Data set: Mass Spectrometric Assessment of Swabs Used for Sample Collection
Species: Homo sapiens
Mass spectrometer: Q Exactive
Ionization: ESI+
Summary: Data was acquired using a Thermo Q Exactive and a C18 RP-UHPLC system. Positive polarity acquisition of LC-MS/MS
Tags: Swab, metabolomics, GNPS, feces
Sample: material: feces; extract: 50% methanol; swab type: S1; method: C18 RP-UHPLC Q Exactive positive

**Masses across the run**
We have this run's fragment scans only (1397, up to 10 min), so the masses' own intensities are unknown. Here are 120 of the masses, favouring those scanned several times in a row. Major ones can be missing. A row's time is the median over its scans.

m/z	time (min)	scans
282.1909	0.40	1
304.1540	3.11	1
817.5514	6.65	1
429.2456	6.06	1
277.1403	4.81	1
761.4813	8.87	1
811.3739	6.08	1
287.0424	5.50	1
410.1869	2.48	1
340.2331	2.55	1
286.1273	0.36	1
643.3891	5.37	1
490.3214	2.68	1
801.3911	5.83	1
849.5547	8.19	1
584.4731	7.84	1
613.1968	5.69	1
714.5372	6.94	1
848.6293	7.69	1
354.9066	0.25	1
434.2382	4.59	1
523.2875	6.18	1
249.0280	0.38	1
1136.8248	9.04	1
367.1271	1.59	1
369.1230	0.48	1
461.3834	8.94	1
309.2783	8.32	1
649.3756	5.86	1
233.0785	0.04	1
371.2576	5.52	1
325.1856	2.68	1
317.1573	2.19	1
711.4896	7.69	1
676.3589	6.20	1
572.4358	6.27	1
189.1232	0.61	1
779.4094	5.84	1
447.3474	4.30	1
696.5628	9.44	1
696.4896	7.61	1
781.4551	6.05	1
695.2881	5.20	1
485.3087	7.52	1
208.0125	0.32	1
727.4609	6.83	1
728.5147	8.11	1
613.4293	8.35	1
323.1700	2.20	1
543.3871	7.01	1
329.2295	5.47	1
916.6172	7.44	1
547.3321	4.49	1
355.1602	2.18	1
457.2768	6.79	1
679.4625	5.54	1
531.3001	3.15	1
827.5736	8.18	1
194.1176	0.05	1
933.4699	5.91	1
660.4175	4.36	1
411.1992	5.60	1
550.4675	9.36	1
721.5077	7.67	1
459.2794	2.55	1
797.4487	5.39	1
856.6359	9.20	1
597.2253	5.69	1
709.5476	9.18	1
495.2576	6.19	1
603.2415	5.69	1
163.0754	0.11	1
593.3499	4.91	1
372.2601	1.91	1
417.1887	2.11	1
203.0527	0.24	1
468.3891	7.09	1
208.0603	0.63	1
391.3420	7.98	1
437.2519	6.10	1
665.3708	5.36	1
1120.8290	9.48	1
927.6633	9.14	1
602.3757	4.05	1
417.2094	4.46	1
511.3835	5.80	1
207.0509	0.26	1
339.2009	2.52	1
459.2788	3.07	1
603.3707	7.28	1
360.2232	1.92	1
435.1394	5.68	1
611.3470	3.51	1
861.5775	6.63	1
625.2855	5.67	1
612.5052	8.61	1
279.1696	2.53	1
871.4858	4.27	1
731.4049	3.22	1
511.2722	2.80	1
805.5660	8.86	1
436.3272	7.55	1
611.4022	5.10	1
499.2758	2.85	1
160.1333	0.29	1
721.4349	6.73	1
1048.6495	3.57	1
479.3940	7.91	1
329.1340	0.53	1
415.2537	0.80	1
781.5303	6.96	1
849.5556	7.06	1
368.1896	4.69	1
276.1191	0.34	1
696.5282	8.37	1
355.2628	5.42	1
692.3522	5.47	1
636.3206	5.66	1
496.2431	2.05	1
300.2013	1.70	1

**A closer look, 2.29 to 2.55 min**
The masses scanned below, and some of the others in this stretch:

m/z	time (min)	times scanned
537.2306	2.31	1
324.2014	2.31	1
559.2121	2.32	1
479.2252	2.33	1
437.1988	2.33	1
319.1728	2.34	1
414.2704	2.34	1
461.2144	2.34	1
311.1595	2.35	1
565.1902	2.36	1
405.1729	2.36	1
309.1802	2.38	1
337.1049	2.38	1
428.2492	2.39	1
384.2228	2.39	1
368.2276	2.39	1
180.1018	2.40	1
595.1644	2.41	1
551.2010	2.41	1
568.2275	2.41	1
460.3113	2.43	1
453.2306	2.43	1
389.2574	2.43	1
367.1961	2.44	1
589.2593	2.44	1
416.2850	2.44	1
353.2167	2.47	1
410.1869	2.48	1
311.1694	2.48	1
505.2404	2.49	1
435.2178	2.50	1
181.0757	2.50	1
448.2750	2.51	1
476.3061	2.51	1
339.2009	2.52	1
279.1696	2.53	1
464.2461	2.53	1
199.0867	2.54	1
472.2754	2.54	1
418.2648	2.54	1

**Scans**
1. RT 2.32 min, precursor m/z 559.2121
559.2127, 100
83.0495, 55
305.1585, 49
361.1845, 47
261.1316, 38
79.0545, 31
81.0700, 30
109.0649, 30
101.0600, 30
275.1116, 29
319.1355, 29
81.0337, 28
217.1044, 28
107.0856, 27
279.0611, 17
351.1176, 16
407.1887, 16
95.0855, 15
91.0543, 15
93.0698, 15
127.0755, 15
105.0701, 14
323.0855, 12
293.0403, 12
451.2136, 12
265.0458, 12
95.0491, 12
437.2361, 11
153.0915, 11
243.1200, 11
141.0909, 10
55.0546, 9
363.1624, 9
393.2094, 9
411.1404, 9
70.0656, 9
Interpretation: By mass alone: 153.0915 C9H13O2+, 141.0909 C8H13O2+, 127.0755 C7H11O2+, 109.0649 C7H9O+, 107.0856 C8H11+, 105.0701 C8H9+, 101.0600 C5H9O2+, 95.0855 C7H11+, 95.0491 C6H7O+, 93.0698 C7H9+, 91.0543 C7H7+, 83.0495 C5H7O+, 81.0700 C6H9+, 81.0337 C5H5O+, 79.0545 C6H7+, 70.0656 C4H8N+, 55.0546 C4H7+. No confident formula. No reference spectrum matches.

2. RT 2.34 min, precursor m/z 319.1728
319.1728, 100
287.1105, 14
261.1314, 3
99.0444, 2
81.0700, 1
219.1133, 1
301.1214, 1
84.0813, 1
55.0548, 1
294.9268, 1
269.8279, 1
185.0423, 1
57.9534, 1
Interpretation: Best ion formula, uncertain: C13H28NaO7+. This ion alone may not settle the call.

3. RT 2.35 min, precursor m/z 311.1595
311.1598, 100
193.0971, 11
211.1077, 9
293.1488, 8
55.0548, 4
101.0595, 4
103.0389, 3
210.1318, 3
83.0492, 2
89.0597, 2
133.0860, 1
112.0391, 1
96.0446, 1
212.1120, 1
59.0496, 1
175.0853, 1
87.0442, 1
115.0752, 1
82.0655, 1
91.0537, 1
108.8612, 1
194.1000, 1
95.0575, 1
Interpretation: Best ion formula, uncertain: C15H23N2O5+.
Possible structures for C15H22N2O5 [M+H]+ (probability):
  0.31 5-[[3-(4-carboxybutoxy)-2-pyridinyl]amino]pentanoic acid, O=C(O)CCCCNc1ncccc1OCCCCC(=O)O
  0.03 O=C(O)CCCCN(CCCCC(=O)O)c1ncccc1O (in silico)
  0.66 not listed
Peak formulas, by exact mass:
  311.1598: C15H23N2O5+ precursor
  293.1488: C15H21N2O4+ (loss of H2O)
  211.1077: C10H15N2O3+
  193.0971: C10H13N2O2+
  115.0752: C6H11O2+
  112.0391: C5H6NO2+
  103.0389: C4H7O3+
  101.0595: C5H9O2+
  96.0446: C5H6NO+
  91.0537: C7H7+
  89.0597: C4H9O2+
  87.0442: C4H7O2+
  83.0492: C5H7O+
  82.0655: C5H8N+
  59.0496: C3H7O+
  55.0548: C4H7+

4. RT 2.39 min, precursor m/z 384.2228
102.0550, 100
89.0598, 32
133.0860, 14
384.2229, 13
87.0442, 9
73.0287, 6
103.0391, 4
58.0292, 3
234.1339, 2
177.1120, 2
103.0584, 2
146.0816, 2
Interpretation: Ion C16H34NO9+, likely [M+H]+ of C16H33NO9; structure open.
Possible structures for C16H33NO9 [M+H]+ (probability):
  0.24 CNC(=O)OCCOCCOCCOCCOCCOCCOCCO
  0.12 NC(=O)COCCOCCOCCOCCOCCOCCOCCO (in silico)
  0.64 not listed
Peak formulas, by exact mass:
  384.2229: C16H34NO9+ precursor
  102.0550: C4H8NO2+
  89.0598: C4H9O2+
  87.0442: C4H7O2+
  73.0287: C3H5O2+

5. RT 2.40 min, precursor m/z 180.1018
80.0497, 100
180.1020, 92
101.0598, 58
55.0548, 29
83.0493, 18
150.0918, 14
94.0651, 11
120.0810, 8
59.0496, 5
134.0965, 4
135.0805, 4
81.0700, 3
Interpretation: Composition C10H14NO2+; not identified further.
Possible structures for C10H14NO2 [M]+ (probability):
  0.29 carboxybutylpyridinium, O=C(O)CCCC[n+]1ccccc1
  0.71 not listed
Peak formulas, by exact mass:
  180.1020: C10H14NO2+ precursor
  150.0918: C9H12NO+ (loss of CH2O)
  134.0965: C9H12N+ (loss of CH2O2)
  120.0810: C8H10N+ (loss of C2H4O2)
  101.0598: C5H9O2+ (loss of C5H5N)
  94.0651: C6H8N+ (loss of C4H6O2)
  83.0493: C5H7O+ (loss of C5H7NO)
  80.0497: C5H6N+
  59.0496: C3H7O+
  55.0548: C4H7+

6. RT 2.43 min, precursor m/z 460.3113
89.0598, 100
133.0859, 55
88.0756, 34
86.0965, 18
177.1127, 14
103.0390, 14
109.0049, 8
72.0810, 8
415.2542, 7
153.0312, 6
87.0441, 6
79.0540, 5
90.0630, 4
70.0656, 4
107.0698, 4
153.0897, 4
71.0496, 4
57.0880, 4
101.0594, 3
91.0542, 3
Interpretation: Best ion formula, uncertain: C20H46NO10+.
Peak formulas, by exact mass:
  415.2542: C18H39O10+ (loss of C2H7N)
  103.0390: C4H7O3+
  89.0598: C4H9O2+
  87.0441: C4H7O2+
  79.0540: C6H7+

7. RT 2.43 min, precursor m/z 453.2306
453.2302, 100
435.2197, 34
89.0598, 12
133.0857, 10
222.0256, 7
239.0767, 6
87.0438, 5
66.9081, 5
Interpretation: Neutral losses: H2O to 435.2197. By mass alone: 89.0598 C4H9O2+, 87.0438 C4H7O2+. No confident formula. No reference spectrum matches.

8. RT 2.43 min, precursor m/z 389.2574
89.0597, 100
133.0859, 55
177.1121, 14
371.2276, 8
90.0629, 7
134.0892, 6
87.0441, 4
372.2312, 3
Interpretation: [M+NH4]+ of C16H34O9, probably Octaethylene glycol, OCCOCCOCCOCCOCCOCCOCCOCCO. The selected precursor is its M+1 isotope peak.

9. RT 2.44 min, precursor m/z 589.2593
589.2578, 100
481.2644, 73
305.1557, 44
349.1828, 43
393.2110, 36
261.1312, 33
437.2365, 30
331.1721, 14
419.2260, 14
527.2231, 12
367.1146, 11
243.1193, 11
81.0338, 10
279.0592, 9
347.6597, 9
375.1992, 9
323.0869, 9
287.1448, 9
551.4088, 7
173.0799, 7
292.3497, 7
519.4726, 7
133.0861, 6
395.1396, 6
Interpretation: By mass alone: 81.0338 C5H5O+. No confident formula. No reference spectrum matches.

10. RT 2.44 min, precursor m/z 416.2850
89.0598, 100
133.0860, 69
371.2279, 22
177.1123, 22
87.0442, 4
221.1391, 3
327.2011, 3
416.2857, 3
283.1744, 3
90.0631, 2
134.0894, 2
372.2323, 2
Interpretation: Ion C18H42NO9+, likely [M+NH4]+ of C18H38O9; structure open.
Possible structures for C18H38O9 [M+NH4]+ (probability):
  0.41 3,6,9,12,15,18,21,24-octaoxahexacosan-1-ol, CCOCCOCCOCCOCCOCCOCCOCCOCCO
  0.59 not listed
Peak formulas, by exact mass:
  416.2857: C18H42NO9+ precursor
  371.2279: C16H35O9+ (loss of C2H7N)
  89.0598: C4H9O2+

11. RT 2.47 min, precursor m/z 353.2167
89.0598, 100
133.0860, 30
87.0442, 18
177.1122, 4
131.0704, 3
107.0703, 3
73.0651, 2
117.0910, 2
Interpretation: Composition C16H33O8+; not identified further.
Possible structures (probability):
  0.40 Octaethylene glycol, OCCOCCOCCOCCOCCOCCOCCOCCO as [M+H-H2O]+
  0.39 1,4,7,10,13,16,19,22-octaoxacyclotetracosane, C1COCCOCCOCCOCCOCCOCCOCCO1 as [M+H]+
  0.21 not listed
Peak formulas, by exact mass:
  89.0598: C4H9O2+
  87.0442: C4H7O2+

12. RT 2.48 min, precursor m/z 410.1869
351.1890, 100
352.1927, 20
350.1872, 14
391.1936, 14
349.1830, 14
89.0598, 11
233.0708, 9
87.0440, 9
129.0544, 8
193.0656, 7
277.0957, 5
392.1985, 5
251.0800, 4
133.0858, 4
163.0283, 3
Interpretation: By mass alone: 129.0544 C6H9O3+, 89.0598 C4H9O2+, 87.0440 C4H7O2+. No confident formula. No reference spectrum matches.

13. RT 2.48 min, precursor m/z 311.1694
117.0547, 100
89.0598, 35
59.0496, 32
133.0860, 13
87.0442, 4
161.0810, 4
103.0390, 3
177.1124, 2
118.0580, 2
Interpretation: [M+H]+ of C13H26O8; best candidate, uncertain: COC(=O)COCCOCCOCCOCCOCCO.
Possible structures for C13H26O8 [M+H]+ (probability):
  0.64 COC(=O)COCCOCCOCCOCCOCCO
  0.36 not listed
Peak formulas, by exact mass:
  161.0810: C7H13O4+
  117.0547: C5H9O3+
  89.0598: C4H9O2+
  87.0442: C4H7O2+
  59.0496: C3H7O+

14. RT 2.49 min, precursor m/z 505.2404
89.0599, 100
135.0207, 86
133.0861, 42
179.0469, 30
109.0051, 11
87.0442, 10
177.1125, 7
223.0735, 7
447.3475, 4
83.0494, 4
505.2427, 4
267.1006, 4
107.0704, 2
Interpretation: Best ion formula, uncertain: C20H42O12P+. This ion alone may not settle the call.
Peak formulas, by exact mass:
  505.2427: C20H42O12P+ precursor
  223.0735: C8H16O5P+
  179.0469: C6H12O4P+
  135.0207: C4H8O3P+
  109.0051: C2H6O3P+
  89.0599: C4H9O2+
  87.0442: C4H7O2+
  83.0494: C5H7O+

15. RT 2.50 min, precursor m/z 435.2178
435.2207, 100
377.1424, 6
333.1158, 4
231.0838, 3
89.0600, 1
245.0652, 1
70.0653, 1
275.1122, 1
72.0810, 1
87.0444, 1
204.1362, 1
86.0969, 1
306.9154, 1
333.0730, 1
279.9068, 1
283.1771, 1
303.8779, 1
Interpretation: By mass alone: 89.0600 C4H9O2+, 87.0444 C4H7O2+, 86.0969 C5H12N+, 72.0810 C4H10N+, 70.0653 C4H8N+. No confident formula. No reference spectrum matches.

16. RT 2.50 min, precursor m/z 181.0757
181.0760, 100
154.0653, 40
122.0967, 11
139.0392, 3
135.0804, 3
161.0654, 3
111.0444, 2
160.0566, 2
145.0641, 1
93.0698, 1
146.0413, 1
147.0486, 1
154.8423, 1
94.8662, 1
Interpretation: Composition C12H9N2+; not identified further.
Possible structures for C12H8N2 [M+H]+ (probability):
  0.38 Phenazine, c1ccc2nc3ccccc3nc2c1
  0.13 1,10-Phenanthroline, c1cnc2c(c1)ccc1cccnc12
  0.49 not listed
Peak formulas, by exact mass:
  181.0760: C12H9N2+ precursor
  154.0653: C11H8N+ (loss of HCN)

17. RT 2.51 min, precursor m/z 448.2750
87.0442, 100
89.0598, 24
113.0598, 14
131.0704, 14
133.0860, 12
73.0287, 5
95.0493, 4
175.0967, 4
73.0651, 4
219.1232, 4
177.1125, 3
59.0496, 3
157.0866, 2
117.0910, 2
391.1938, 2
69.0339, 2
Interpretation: Best ion formula, uncertain: C18H42NO11+.
Peak formulas, by exact mass:
  131.0704: C6H11O3+
  113.0598: C6H9O2+
  95.0493: C6H7O+
  89.0598: C4H9O2+
  87.0442: C4H7O2+
  73.0287: C3H5O2+

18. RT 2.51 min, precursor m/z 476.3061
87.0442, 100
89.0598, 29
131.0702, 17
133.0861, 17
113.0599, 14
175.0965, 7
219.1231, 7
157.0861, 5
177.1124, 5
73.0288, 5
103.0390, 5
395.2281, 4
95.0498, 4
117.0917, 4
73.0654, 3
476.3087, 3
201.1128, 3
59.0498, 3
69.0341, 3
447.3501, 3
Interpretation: [M+NH4]+ of C20H42O11, probably decaethylene glycol, OCCOCCOCCOCCOCCOCCOCCOCCOCCOCCO. Class: Organooxygen compounds.
Possible structures for C20H42O11 [M+NH4]+ (probability):
  0.73 decaethylene glycol, OCCOCCOCCOCCOCCOCCOCCOCCOCCOCCO
  0.03 COC(COCCOCCOCCOCCOCCOCCOCCOCCO)OC
  0.24 not listed
Peak formulas, by exact mass:
  476.3087: C20H46NO11+ precursor
  219.1231: C10H19O5+
  175.0965: C8H15O4+
  157.0861: C8H13O3+
  131.0702: C6H11O3+
  113.0599: C6H9O2+
  103.0390: C4H7O3+
  89.0598: C4H9O2+ (*CCOCCO)
  87.0442: C4H7O2+
  73.0288: C3H5O2+

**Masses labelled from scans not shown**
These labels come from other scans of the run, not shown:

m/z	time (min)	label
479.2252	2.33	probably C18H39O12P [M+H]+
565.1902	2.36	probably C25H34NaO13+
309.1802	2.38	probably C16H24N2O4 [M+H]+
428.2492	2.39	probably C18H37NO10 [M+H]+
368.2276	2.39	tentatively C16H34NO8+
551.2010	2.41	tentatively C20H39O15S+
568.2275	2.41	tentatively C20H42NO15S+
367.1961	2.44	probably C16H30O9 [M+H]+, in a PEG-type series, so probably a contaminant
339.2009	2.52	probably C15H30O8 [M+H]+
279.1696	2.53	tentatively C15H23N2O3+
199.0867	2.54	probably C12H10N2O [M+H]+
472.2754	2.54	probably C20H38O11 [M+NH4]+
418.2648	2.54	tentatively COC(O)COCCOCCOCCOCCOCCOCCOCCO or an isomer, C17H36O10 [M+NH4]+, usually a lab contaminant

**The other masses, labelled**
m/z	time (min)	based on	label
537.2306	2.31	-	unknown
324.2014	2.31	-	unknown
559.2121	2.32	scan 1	unknown
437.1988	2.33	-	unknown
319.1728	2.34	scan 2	tentatively C13H28NaO7+
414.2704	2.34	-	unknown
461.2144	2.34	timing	probably [M+H-H2O]+ of the molecule that gives 479.2252 (C18H39O12P)
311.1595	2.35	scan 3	tentatively C15H23N2O5+
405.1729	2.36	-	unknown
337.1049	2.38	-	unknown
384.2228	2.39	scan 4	probably C16H33NO9 [M+H]+
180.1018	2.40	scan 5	C10H14NO2+
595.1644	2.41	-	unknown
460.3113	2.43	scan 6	tentatively C20H46NO10+
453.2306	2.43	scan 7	unknown
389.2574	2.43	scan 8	perhaps an isotope peak of C16H38NO9+
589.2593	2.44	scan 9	unknown
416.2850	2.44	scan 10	probably C18H38O9 [M+NH4]+
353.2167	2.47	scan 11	C16H33O8+, in a PEG-type series, so probably a contaminant
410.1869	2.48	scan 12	unknown
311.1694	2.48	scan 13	tentatively COC(=O)COCCOCCOCCOCCOCCO, C13H26O8 [M+H]+, usually a lab contaminant
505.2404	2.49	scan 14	tentatively C20H42O12P+
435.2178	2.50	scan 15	unknown
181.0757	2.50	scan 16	C12H9N2+
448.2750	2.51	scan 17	tentatively C18H42NO11+
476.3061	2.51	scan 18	likely decaethylene glycol, C20H42O11 [M+NH4]+, usually a lab contaminant
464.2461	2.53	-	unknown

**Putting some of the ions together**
- At 2.33 min, 2 masses probably come from one molecule, C18H39O12P: 479.2252 [M+H]+ and 461.2144 [M+H-H2O]+.